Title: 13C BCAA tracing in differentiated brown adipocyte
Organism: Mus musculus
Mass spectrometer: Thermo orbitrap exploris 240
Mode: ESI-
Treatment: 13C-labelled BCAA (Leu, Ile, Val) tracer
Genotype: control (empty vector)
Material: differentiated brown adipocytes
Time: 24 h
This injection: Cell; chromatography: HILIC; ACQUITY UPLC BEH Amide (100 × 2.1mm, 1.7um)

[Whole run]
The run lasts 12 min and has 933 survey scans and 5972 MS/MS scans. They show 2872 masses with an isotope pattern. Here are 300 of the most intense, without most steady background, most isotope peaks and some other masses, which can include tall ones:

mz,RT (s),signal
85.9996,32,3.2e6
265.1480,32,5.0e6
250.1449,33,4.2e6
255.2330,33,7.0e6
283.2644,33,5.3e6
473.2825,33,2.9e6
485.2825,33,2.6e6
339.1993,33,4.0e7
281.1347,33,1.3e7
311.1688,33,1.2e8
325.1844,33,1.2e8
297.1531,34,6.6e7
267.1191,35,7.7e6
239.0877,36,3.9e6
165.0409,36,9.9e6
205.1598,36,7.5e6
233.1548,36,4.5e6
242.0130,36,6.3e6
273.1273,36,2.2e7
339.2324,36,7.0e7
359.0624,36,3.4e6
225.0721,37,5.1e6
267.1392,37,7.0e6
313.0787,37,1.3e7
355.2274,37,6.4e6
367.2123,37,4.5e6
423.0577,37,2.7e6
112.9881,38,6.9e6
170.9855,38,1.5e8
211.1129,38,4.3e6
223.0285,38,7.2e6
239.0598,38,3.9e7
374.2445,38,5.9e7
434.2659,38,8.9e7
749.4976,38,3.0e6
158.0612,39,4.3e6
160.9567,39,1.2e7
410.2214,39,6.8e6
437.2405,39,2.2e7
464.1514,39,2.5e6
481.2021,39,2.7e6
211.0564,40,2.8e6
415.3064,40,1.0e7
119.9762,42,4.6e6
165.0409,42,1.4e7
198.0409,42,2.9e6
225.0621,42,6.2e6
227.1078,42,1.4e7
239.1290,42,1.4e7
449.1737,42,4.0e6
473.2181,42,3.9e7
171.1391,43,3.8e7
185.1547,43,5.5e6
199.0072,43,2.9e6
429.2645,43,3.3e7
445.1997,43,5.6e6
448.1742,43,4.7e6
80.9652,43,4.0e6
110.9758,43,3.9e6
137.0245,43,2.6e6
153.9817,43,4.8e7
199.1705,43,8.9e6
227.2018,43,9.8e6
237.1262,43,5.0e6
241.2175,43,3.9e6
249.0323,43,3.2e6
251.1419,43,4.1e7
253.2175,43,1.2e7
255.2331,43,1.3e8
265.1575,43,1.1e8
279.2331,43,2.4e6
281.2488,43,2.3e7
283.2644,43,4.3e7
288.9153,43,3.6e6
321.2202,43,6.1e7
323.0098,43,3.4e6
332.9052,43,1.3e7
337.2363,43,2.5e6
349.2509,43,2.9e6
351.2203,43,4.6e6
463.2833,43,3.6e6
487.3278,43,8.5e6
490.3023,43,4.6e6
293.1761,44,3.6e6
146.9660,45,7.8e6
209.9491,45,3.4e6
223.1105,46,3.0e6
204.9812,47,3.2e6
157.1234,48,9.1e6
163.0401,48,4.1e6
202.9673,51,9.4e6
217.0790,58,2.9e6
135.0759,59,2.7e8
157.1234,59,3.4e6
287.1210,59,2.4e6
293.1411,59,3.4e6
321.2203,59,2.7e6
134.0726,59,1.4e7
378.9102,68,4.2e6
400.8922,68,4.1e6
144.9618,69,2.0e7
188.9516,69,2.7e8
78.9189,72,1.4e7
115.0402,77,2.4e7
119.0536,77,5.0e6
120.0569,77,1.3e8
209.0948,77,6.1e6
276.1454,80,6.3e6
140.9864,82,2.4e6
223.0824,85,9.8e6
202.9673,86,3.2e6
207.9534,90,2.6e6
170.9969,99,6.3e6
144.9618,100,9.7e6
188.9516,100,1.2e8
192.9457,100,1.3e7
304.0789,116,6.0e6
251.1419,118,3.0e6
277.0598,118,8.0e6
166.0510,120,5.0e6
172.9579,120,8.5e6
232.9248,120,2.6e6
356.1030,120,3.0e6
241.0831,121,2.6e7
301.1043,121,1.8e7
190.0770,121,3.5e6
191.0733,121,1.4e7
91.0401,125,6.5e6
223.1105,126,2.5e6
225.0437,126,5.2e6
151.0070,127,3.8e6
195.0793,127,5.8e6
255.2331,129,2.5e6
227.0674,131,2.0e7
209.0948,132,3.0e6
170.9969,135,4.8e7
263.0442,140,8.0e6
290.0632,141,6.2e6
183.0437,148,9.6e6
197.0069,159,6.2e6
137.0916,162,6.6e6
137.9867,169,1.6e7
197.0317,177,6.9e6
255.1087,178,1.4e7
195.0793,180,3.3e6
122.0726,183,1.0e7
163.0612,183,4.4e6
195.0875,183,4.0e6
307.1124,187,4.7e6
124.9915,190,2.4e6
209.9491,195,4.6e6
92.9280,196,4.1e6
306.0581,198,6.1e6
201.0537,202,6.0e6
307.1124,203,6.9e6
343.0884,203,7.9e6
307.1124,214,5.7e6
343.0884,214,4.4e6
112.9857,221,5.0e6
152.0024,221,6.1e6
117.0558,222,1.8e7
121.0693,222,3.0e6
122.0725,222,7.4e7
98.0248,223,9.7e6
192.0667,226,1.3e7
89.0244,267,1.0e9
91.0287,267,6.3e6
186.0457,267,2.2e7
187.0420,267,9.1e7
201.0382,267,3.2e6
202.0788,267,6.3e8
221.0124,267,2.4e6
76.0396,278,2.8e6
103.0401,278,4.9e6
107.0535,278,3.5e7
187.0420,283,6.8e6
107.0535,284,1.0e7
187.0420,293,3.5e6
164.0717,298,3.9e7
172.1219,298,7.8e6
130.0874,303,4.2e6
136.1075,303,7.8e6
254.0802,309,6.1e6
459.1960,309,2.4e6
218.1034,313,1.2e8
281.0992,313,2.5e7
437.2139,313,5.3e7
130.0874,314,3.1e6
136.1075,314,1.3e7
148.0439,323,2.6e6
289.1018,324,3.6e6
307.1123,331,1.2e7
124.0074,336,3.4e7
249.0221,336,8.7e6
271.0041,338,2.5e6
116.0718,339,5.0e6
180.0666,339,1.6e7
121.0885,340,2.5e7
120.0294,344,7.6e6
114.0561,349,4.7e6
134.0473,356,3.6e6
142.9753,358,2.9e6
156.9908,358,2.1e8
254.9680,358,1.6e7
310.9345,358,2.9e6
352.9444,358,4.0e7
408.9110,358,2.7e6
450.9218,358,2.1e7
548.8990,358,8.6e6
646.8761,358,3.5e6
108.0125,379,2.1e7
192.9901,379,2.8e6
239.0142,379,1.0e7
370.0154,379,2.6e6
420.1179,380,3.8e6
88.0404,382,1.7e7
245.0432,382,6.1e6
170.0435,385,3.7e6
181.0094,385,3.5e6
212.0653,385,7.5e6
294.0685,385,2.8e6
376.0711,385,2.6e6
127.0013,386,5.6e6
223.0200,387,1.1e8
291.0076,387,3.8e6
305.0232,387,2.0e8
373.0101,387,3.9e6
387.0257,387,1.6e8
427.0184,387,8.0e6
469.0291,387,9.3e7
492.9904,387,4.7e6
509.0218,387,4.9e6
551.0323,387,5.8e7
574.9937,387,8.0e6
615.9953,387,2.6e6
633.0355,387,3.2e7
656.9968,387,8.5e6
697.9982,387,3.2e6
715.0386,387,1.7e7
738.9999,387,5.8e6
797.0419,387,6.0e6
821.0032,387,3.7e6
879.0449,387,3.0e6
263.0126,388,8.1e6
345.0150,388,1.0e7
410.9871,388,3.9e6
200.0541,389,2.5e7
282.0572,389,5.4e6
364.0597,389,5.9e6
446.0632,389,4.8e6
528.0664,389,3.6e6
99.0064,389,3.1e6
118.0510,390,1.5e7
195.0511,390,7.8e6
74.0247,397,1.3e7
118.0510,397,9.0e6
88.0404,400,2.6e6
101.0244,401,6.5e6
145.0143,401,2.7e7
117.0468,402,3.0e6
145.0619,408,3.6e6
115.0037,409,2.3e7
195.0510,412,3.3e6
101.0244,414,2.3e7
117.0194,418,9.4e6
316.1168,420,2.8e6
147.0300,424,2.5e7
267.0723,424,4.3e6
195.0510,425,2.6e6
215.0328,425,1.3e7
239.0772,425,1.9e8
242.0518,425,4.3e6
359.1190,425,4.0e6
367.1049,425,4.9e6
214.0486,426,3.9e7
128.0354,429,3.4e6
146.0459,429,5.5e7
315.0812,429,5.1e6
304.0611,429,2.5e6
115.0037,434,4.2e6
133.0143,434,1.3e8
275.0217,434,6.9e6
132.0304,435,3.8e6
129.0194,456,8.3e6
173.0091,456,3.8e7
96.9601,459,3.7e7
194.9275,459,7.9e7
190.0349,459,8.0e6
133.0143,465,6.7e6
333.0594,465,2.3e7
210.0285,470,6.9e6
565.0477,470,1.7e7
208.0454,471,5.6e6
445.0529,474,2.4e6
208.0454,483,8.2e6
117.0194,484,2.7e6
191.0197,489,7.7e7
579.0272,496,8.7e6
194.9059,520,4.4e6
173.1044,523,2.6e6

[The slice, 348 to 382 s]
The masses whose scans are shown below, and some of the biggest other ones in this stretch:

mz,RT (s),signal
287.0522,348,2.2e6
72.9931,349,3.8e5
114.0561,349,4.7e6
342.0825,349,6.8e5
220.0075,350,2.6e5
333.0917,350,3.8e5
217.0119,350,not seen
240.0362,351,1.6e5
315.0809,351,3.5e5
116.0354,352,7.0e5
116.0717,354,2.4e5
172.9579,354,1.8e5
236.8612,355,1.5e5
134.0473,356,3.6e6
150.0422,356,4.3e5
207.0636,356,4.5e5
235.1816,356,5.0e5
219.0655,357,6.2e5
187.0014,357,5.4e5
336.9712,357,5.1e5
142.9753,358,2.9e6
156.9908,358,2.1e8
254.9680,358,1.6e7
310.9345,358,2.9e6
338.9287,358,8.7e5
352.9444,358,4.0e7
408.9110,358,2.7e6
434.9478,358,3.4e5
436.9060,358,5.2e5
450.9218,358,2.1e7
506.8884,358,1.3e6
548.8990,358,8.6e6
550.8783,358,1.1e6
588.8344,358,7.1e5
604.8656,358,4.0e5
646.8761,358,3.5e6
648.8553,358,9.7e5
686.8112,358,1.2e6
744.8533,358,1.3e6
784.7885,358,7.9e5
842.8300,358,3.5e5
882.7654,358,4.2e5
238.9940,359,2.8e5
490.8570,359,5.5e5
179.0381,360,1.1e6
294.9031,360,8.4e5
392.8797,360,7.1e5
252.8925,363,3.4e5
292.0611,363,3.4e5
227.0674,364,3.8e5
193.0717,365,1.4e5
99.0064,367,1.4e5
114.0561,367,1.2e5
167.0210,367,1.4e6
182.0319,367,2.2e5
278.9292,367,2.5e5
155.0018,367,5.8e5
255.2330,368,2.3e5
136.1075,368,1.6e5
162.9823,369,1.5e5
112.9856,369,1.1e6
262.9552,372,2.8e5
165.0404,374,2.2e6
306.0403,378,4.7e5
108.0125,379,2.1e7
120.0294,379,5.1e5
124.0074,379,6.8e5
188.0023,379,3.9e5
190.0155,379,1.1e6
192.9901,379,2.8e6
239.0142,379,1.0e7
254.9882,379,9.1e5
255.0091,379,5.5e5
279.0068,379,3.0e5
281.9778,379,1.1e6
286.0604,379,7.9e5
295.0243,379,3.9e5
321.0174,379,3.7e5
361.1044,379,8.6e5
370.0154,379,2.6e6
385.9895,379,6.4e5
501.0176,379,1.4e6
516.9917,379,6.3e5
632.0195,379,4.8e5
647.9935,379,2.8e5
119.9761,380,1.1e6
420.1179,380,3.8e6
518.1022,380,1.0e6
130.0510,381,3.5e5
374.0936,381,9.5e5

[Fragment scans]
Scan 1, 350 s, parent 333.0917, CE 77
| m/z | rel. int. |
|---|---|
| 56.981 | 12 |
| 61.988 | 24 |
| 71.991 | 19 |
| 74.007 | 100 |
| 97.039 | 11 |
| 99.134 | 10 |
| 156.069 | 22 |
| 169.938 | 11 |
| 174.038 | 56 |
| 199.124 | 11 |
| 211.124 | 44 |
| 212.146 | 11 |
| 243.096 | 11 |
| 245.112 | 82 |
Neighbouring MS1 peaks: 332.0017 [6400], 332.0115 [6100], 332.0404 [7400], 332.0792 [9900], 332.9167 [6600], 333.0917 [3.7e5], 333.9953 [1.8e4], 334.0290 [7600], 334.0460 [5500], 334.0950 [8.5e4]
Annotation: Tentative composition C16H17N2O4S-.
Peak assignments:
245.112: C14H17N2S- (loss of C2O4)
243.096: C14H15N2S- (loss of C2H2O4)
211.124: C14H15N2- (loss of C2H2O4S)
199.124: C13H15N2- (loss of C3H2O4S)
174.038: C10H8NS- (loss of C6H9NO4)
156.069: C10H8N2-•
74.007: C2H4NS-
71.991: C2H2NS-
56.981: C2HS-

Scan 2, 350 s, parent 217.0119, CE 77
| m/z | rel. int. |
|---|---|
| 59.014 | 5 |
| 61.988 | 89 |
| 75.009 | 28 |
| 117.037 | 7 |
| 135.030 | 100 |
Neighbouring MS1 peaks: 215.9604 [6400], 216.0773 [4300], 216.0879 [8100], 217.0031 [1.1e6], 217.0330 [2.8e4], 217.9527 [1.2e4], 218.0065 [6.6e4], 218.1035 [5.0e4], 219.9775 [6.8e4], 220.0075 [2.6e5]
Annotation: Tentative composition C4H10O8P-. Another ion of the same compound would help confirm this.
Peak assignments:
135.030: C4H7O5- (loss of H3O3P)
75.009: C2H3O3- (loss of C2H7O5P)
59.014: C2H3O2- (loss of C2H7O6P)

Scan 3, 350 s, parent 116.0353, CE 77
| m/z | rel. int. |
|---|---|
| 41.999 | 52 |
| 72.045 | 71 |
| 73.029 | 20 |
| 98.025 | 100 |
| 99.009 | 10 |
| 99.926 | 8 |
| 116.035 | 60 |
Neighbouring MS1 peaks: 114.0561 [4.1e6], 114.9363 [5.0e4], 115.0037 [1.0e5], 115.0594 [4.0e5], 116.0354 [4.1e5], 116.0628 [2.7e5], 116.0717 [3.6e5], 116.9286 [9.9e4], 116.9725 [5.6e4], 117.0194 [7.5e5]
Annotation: The ion is C4H6NO3-.
Peak assignments:
116.035: C4H6NO3- (precursor)
99.009: C4H3O3- (loss of NH3)
98.025: C4H4NO2- (loss of H2O)
73.029: C3H5O2- (loss of HNCO)
72.045: C3H6NO- (loss of CO2)
41.999: CNO- (loss of C3H6O2)

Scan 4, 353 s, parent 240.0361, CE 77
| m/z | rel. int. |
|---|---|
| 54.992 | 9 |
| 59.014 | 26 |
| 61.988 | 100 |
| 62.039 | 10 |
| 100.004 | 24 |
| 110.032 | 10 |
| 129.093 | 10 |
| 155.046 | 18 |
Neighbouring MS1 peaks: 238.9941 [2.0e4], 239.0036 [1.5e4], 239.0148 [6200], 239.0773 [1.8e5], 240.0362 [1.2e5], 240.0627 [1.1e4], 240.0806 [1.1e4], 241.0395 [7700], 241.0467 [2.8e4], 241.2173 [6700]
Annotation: Tentative composition C6H10NO9-.
Peak assignments:
100.004: C3H2NO3- (loss of C3H8O6)
59.014: C2H3O2- (loss of C4H7NO7)

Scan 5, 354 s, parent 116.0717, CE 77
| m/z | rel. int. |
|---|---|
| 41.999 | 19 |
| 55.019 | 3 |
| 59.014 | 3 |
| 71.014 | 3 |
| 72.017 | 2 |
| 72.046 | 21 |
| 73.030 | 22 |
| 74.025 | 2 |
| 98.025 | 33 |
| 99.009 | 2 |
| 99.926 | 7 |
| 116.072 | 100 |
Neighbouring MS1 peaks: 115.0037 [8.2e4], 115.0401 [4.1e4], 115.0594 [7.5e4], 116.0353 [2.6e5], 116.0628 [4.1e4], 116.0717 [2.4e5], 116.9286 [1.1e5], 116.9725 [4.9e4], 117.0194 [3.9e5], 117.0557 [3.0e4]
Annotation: By mass alone: 74.025 C2H4NO2-, 73.030 C3H5O2-, 72.046 C3H6NO-, 71.014 C3H3O2-, 59.014 C2H3O2-, 55.019 C3H3O-. No confident formula. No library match. The spectrum may be mixed.

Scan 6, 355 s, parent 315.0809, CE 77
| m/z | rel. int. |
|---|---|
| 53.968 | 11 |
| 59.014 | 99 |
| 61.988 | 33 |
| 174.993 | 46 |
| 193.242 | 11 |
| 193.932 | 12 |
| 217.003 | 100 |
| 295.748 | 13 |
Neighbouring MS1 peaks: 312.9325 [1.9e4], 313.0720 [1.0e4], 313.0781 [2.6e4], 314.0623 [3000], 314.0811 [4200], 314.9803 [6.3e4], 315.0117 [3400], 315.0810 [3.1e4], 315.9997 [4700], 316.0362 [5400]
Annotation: Tentative composition C16H15N2O3S-. Another ion of the same compound would help confirm this. Some main peaks are unassigned, so the spectrum may be mixed. The spectrum may be mixed.

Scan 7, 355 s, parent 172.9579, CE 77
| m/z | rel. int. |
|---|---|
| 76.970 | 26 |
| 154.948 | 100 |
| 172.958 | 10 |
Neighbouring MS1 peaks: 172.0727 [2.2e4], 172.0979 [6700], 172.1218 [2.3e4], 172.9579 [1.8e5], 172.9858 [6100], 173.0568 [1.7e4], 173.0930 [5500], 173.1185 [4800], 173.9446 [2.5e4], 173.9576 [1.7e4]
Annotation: Reads as inorganic or metal-containing ion.

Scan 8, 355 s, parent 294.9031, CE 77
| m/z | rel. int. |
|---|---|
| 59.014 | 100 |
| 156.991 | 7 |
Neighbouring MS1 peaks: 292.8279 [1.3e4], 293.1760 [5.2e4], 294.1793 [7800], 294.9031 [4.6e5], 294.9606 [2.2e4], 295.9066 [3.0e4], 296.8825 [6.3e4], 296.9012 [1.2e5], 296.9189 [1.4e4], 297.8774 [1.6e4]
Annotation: Likely salt cluster ion: C4H6O8ClK2-. A better scan would help confirm this.

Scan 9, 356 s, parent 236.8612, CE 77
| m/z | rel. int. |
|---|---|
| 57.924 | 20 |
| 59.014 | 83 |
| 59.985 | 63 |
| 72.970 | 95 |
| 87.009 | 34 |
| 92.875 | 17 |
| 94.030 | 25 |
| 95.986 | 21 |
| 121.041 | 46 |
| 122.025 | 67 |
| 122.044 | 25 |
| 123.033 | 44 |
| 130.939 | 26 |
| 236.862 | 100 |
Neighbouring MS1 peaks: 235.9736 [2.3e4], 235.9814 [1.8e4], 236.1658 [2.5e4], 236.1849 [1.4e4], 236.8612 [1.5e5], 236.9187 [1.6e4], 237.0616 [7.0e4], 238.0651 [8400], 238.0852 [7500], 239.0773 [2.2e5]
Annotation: Reads as inorganic or metal-containing ion. A better scan would help confirm this.

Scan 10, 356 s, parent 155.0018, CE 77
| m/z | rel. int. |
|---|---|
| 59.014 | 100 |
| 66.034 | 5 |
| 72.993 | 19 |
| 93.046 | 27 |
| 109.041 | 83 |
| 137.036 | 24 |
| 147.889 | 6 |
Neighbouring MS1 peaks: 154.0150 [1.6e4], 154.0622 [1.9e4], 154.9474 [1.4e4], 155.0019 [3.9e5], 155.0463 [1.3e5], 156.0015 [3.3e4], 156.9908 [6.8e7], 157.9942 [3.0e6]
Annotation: Tentative composition C3H7O5S-. A better scan would help confirm this.

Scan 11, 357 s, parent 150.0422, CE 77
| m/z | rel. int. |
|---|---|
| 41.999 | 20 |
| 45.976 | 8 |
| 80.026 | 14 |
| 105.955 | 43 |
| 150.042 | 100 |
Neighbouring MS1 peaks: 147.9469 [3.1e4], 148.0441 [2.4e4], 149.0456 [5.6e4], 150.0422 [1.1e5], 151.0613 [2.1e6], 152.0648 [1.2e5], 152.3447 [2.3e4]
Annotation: C5H4N5O-; most likely C5H5N5O as [M-H]-. No structure assigned.

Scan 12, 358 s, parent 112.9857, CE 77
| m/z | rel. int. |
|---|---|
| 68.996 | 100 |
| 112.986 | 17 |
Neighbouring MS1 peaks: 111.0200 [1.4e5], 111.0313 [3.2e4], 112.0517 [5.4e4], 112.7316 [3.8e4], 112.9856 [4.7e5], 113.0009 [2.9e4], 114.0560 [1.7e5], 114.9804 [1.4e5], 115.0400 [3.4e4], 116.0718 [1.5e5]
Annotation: Likely Trifluoroacetic acid, O=C(O)C(F)(F)F (C2HF3O2, [M-H]-). Class: Carboxylic acids and derivatives.
Peak assignments:
112.986: C2F3O2- (precursor)
68.996: CF3- (loss of CO2)
Ranked candidates for C2HF3O2 [M-H]-:
Trifluoroacetic acid, O=C(O)C(F)(F)F 82%
not listed 18%

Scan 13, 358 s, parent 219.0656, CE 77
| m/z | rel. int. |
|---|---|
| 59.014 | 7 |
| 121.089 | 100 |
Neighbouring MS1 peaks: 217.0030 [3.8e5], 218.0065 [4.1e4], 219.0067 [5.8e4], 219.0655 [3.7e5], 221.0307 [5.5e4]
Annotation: Neutral losses: H3PO4 to 121.089. By mass alone: 59.014 C2H3O2-. No confident formula. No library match.

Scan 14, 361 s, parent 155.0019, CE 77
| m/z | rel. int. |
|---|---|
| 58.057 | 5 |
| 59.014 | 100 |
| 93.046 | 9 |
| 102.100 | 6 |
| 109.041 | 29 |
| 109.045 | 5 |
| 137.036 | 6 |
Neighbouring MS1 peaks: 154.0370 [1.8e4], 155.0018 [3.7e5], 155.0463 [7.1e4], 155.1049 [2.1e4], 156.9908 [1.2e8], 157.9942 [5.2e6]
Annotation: Tentative composition C3H7O5S-. A better scan would help confirm this.
Peak assignments:
59.014: C2H3O2- (loss of CH4O3S)

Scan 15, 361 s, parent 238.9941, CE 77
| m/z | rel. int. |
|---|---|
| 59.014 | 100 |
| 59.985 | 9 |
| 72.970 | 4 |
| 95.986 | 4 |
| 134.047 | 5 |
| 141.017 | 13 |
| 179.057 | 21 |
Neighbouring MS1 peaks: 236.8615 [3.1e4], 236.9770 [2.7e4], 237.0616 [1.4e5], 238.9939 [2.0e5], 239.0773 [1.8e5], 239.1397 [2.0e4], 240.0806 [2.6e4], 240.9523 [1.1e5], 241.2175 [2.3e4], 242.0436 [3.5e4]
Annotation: Neutral losses: H3PO4 to 141.017. By mass alone: 59.014 C2H3O2-. No confident formula. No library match.

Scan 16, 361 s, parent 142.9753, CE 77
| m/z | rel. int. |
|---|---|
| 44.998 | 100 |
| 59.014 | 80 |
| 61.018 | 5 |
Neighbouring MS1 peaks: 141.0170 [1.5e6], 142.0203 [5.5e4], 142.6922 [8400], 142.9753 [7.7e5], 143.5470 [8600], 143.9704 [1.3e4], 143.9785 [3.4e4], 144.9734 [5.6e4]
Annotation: Likely salt cluster ion: C3H4O4K-.

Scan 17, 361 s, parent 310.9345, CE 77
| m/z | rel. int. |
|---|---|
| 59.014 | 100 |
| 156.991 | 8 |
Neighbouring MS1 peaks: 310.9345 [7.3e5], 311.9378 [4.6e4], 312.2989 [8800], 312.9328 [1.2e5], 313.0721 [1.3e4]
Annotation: Likely salt cluster ion: C4H10O9PK2-.

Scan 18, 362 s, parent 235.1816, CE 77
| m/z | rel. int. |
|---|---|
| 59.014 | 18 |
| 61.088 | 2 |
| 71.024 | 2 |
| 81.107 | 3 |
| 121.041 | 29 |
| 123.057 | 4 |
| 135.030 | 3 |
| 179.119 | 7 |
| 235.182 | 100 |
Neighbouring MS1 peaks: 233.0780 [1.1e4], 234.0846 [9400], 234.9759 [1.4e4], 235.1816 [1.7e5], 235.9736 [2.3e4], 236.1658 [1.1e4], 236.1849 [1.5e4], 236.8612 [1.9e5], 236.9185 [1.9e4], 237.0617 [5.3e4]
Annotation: Neutral losses: C4H8 to 179.119. By mass alone: 123.057 C6H7N2O-. No confident formula. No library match.

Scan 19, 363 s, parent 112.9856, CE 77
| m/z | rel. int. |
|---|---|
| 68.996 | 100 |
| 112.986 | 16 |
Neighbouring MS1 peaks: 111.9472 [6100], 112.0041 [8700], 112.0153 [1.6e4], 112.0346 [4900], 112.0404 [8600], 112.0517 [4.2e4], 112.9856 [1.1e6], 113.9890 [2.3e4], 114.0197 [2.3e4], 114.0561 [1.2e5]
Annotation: Likely Trifluoroacetic acid, O=C(O)C(F)(F)F (C2HF3O2, [M-H]-). Class: Carboxylic acids and derivatives.
Peak assignments:
112.986: C2F3O2- (precursor)
68.996: CF3- (loss of CO2)
Ranked candidates for C2HF3O2 [M-H]-:
Trifluoroacetic acid, O=C(O)C(F)(F)F 82%
not listed 18%

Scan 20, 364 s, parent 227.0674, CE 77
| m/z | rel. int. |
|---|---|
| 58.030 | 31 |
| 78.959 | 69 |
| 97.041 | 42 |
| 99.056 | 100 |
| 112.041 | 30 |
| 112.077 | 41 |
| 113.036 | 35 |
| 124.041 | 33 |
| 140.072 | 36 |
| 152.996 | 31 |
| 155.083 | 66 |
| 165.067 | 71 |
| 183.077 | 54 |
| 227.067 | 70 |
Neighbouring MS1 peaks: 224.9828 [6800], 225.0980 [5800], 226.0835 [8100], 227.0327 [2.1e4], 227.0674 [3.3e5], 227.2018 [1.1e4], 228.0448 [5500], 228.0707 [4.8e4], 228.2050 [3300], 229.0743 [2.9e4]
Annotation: C9H11N2O5-; most likely C9H12N2O5 as [M-H]-. No structure assigned. Class: Carboxylic acids and derivatives.
Peak assignments:
227.067: C9H11N2O5- (precursor)
183.077: C8H11N2O3- (loss of CO2)
165.067: C8H9N2O2- (loss of CH2O3)
155.083: C7H11N2O2- (loss of C2O3)
140.072: C7H10NO2- (loss of C2HNO3)
124.041: C6H6NO2- (loss of C3H5NO3)
113.036: C4H5N2O2- (loss of C5H6O3)
112.077: C6H10NO- (loss of C3HNO4)
112.041: C5H6NO2- (loss of C4H5NO3)
99.056: C4H7N2O- (loss of C5H4O4)
97.041: C4H5N2O- (loss of C5H6O4)
58.030: C2H4NO- (loss of C7H7NO4)

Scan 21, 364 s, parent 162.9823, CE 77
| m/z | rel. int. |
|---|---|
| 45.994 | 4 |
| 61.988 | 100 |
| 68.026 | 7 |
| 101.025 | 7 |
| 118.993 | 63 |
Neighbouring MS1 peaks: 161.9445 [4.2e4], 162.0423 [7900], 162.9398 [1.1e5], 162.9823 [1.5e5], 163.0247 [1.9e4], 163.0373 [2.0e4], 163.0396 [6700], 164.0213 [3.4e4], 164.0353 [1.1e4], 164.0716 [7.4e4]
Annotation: Tentative composition C3F5O2-. Some main peaks are unassigned, so the spectrum may be mixed. The spectrum may be mixed.

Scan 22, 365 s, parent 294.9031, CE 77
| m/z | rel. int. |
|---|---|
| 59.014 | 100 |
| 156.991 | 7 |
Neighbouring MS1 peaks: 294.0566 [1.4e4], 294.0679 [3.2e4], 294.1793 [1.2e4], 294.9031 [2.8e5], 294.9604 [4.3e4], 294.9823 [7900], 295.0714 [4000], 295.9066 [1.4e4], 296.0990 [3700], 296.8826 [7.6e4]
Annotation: Likely salt cluster ion: C4H6O8ClK2-.

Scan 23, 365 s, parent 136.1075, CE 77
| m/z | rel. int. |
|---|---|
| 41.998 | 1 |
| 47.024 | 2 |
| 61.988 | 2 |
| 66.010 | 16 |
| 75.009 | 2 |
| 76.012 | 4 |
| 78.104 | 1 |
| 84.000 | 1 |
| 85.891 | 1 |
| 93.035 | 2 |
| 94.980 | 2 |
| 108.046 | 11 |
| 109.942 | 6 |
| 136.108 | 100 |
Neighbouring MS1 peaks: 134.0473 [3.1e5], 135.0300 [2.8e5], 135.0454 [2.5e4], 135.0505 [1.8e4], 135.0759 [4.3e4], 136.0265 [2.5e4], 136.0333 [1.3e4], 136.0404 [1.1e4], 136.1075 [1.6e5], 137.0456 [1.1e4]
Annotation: No confident formula. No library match.

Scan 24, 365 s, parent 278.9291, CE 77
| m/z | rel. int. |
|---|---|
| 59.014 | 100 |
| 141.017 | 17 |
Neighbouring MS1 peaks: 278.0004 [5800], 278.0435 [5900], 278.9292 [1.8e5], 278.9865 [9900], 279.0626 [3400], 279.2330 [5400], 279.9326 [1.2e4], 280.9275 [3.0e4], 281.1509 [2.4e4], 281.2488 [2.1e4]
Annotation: Likely salt cluster ion: C4H6O8ClNaK-.

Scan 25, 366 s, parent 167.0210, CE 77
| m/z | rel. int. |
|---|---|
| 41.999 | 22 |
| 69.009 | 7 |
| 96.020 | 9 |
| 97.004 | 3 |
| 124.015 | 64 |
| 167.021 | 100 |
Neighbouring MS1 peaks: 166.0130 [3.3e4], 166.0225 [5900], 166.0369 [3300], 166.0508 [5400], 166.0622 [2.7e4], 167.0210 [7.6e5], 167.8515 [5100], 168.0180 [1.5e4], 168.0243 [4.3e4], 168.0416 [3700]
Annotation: Level 2: Uric acid | C5H4N4O3 | [M-H]- | c12nc(O)nc(O)c1nc(O)[nH]2. Class: Organoheterocyclic compounds / Imidazopyrimidines.
Peak assignments:
167.021: C5H3N4O3- (precursor)
124.015: C4H2N3O2- (loss of HNCO)
97.004: C3HN2O2- (loss of C2H2N2O)
96.020: C3H2N3O- (loss of C2HNO2)
69.009: C2HN2O- (loss of C3H2N2O2)
41.999: CNO- (loss of C4H3N3O2)

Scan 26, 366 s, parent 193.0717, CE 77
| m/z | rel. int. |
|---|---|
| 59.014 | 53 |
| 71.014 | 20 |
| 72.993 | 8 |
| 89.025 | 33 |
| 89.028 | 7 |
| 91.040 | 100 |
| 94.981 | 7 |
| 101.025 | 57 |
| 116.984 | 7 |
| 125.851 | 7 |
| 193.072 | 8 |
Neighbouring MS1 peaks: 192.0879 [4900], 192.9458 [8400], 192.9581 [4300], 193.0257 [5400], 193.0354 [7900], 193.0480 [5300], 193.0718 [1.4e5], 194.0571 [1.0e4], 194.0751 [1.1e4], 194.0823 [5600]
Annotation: The ion is C7H13O6-.
Peak assignments:
193.072: C7H13O6- (precursor)
101.025: C4H5O3- (loss of C3H8O3)
91.040: C3H7O3- (loss of C4H6O3)
89.025: C3H5O3- (loss of C4H8O3)
72.993: C2HO3- (loss of C5H12O3)
71.014: C3H3O2- (loss of C4H10O4)
59.014: C2H3O2- (loss of C5H10O4)

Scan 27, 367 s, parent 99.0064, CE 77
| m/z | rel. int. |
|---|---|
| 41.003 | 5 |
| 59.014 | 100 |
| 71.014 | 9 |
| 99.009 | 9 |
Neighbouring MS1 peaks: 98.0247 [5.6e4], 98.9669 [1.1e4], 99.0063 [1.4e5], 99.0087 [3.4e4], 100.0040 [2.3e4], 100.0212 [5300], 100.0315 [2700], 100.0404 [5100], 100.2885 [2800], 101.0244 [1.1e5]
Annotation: By mass alone: 59.014 C2H3O2-. No confident formula. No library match.

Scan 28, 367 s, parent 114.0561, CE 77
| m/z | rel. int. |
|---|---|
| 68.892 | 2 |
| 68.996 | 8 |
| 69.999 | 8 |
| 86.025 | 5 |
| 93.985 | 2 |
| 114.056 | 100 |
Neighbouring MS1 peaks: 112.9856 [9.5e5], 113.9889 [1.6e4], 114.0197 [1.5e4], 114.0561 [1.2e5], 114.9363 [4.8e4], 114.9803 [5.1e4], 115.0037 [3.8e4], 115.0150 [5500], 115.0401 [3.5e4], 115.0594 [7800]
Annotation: C5H8NO2-; most likely C5H9NO2 as [M-H]-. No structure assigned.

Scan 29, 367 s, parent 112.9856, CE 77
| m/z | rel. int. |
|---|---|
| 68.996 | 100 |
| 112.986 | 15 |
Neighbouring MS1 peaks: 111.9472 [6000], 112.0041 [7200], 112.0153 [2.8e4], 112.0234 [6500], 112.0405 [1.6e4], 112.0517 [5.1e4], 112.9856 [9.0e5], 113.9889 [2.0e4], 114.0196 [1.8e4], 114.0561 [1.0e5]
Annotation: Likely Trifluoroacetic acid, O=C(O)C(F)(F)F (C2HF3O2, [M-H]-). Class: Carboxylic acids and derivatives.
Peak assignments:
112.986: C2F3O2- (precursor)
68.996: CF3- (loss of CO2)
Ranked candidates for C2HF3O2 [M-H]-:
Trifluoroacetic acid, O=C(O)C(F)(F)F 82%
not listed 18%

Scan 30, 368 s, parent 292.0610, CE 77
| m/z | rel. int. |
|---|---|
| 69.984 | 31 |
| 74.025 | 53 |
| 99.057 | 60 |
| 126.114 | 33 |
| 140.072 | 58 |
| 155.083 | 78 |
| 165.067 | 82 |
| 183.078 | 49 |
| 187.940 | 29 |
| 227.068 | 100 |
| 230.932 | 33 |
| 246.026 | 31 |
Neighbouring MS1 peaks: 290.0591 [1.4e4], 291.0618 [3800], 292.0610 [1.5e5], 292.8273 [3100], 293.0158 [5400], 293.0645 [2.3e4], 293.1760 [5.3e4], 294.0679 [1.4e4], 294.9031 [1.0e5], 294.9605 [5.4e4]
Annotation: Tentative composition C9H14N3O6S-. A better scan would help confirm this.
Peak assignments:
227.068: C9H11N2O5- (loss of H3NOS)
183.078: C8H11N2O3- (loss of CH3NO3S)
165.067: C8H9N2O2- (loss of CH5NO4S)
155.083: C7H11N2O2- (loss of C2H3NO4S)
140.072: C7H10NO2- (loss of C2H4N2O4S)
99.057: C4H7N2O- (loss of C5H7NO5S)
74.025: C2H4NO2-

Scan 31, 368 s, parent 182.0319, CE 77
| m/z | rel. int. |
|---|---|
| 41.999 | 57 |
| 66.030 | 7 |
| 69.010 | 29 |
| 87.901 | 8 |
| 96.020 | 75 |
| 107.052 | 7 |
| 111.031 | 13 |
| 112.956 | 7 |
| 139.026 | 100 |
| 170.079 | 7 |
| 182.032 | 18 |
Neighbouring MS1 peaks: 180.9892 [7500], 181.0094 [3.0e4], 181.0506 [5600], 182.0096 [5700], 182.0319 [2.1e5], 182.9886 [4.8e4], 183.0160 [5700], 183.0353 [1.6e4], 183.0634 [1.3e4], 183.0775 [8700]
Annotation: The ion is C5H4N5O3-.
Peak assignments:
182.032: C5H4N5O3- (precursor)
139.026: C4H3N4O2- (loss of HNCO)
96.020: C3H2N3O- (loss of C2H2N2O2)
69.010: C2HN2O- (loss of C3H3N3O2)
41.999: CNO- (loss of C4H4N4O2)

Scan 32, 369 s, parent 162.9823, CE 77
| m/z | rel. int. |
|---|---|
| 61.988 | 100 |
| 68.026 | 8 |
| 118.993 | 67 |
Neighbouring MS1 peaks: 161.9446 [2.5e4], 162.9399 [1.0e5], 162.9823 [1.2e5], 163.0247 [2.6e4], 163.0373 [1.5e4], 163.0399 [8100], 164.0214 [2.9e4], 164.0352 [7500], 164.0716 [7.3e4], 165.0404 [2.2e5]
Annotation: Tentative composition C3F5O2-. The call may need more than this one scan. Some main peaks are unassigned, so the spectrum may be mixed. The spectrum may be mixed.

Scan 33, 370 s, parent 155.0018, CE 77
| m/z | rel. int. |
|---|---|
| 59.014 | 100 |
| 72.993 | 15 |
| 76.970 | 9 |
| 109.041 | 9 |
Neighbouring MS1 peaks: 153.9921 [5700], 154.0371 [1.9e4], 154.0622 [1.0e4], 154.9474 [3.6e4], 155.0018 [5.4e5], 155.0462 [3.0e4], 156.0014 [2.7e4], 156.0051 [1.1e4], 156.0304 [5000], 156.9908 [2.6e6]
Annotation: Tentative composition C3H7O5S-. A better scan would help confirm this.
Peak assignments:
76.970: CHO2S- (loss of C2H6O3)
72.993: C2HO3-
59.014: C2H3O2- (loss of CH4O3S)

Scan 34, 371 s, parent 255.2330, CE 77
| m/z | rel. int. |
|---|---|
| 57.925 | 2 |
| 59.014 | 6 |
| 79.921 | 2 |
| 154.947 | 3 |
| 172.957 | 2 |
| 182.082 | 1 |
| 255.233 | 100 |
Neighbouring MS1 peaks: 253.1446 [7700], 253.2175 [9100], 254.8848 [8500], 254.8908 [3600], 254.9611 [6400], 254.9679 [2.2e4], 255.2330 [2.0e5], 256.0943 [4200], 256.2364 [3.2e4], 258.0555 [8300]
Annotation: The ion is C16H31O2-.

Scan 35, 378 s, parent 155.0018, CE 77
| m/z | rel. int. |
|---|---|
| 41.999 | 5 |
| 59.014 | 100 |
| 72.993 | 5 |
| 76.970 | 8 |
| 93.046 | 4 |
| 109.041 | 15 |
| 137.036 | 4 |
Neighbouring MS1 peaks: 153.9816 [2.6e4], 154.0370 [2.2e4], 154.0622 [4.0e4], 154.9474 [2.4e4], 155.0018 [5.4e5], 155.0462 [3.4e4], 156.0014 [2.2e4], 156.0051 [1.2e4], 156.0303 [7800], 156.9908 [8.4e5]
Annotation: Candidate ion formulas, none certain: C3H7O5S-, score 0.60. Top candidate: [M-H]- of C3H8O5S. Under C3H7O5S-: peaks explained: 76.970 CHO2S-, 72.993 C2HO3-, 59.014 C2H3O2-. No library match.

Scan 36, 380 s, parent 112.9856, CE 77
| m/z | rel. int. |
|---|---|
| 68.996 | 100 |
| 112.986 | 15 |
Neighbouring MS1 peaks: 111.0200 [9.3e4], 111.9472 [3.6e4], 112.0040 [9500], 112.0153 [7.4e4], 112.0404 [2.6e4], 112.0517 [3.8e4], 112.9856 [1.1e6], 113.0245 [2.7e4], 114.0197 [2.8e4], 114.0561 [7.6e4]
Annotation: Likely Trifluoroacetic acid, O=C(O)C(F)(F)F (C2HF3O2, [M-H]-). Class: Carboxylic acids and derivatives.
Peak assignments:
112.986: C2F3O2- (precursor)
68.996: CF3- (loss of CO2)
Ranked candidates for C2HF3O2 [M-H]-:
Trifluoroacetic acid, O=C(O)C(F)(F)F 82%
not listed 18%

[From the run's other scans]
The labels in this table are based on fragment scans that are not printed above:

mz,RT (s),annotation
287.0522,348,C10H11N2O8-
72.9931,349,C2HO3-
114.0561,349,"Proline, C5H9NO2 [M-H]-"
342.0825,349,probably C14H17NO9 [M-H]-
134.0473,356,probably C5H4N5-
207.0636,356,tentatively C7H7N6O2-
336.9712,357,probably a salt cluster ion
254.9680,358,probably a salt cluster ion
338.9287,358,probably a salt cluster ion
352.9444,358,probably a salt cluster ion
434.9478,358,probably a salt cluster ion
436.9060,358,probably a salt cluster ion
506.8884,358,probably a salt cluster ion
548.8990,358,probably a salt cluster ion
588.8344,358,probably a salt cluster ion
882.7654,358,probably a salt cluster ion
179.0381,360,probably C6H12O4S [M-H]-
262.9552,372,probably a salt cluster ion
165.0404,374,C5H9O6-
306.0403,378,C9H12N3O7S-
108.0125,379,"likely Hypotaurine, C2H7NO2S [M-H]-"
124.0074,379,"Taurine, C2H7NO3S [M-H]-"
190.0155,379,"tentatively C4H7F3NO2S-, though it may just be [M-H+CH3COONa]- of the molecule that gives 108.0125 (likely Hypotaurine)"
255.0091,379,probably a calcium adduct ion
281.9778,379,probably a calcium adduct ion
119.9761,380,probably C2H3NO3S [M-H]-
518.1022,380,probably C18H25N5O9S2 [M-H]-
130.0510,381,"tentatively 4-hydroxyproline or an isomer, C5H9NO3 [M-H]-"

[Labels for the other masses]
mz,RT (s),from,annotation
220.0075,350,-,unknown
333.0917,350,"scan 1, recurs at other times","tentatively C16H17N2O4S- (perhaps background, or a peak's tail)"
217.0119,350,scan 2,"tentatively C4H10O8P- (not in the survey scan, so doubtful)"
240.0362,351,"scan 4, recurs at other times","tentatively C6H10NO9- (perhaps background, or a peak's tail)"
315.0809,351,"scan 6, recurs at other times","tentatively C16H15N2O3S- (the spectrum may be mixed) (perhaps background, or a peak's tail)"
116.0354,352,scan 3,C4H6NO3-
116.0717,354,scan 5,unknown
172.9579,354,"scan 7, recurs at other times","probably an inorganic or metal-containing ion (perhaps background, or a peak's tail)"
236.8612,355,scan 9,probably an inorganic or metal-containing ion
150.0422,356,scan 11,probably C5H5N5O [M-H]-
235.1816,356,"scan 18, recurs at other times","unknown (perhaps background, or a peak's tail)"
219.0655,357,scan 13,unknown
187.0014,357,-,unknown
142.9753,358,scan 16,probably a salt cluster ion
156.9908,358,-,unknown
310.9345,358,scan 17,probably a salt cluster ion
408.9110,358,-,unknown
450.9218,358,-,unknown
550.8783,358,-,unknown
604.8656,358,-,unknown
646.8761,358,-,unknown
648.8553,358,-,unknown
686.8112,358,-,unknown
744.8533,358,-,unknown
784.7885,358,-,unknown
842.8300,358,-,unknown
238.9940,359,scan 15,unknown
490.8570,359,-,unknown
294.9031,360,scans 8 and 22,probably a salt cluster ion
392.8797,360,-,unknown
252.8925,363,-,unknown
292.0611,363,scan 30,tentatively C9H14N3O6S-
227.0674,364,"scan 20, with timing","C9H11N2O5-, probably an in-source fragment of the molecule that gives 292.0611 (tentatively C9H14N3O6S-)"
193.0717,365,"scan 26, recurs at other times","C7H13O6- (perhaps background, or a peak's tail)"
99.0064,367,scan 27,unknown
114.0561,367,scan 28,probably C5H9NO2 [M-H]-
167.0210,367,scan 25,"putatively Uric acid, C5H4N4O3 [M-H]-"
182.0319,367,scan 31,C5H4N5O3-
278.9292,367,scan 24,probably a salt cluster ion
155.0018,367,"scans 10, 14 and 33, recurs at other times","tentatively C3H7O5S- (perhaps background, or a peak's tail)"
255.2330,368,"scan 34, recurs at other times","probably C16H31O2- (perhaps background, or a peak's tail)"
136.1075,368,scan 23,unknown
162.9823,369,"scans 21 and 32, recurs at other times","tentatively C3F5O2- (the spectrum may be mixed) (perhaps background, or a peak's tail)"
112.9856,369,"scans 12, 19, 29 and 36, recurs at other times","likely Trifluoroacetic acid, C2HF3O2 [M-H]-, usually a lab contaminant (perhaps background, or a peak's tail)"
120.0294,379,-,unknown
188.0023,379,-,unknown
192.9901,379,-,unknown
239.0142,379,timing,probably [2M+Na-2H]- of the molecule that gives 108.0125 (likely Hypotaurine)
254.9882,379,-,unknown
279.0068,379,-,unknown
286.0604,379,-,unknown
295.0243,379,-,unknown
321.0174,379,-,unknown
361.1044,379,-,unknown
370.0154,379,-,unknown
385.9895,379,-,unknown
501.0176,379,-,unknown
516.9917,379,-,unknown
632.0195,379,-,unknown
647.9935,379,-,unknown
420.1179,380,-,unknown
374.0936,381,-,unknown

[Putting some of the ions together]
- At 379 s, 2 masses probably come from one molecule, likely Hypotaurine (C2H7NO2S): 108.0125 [M-H]- and 239.0142 [2M+Na-2H]-.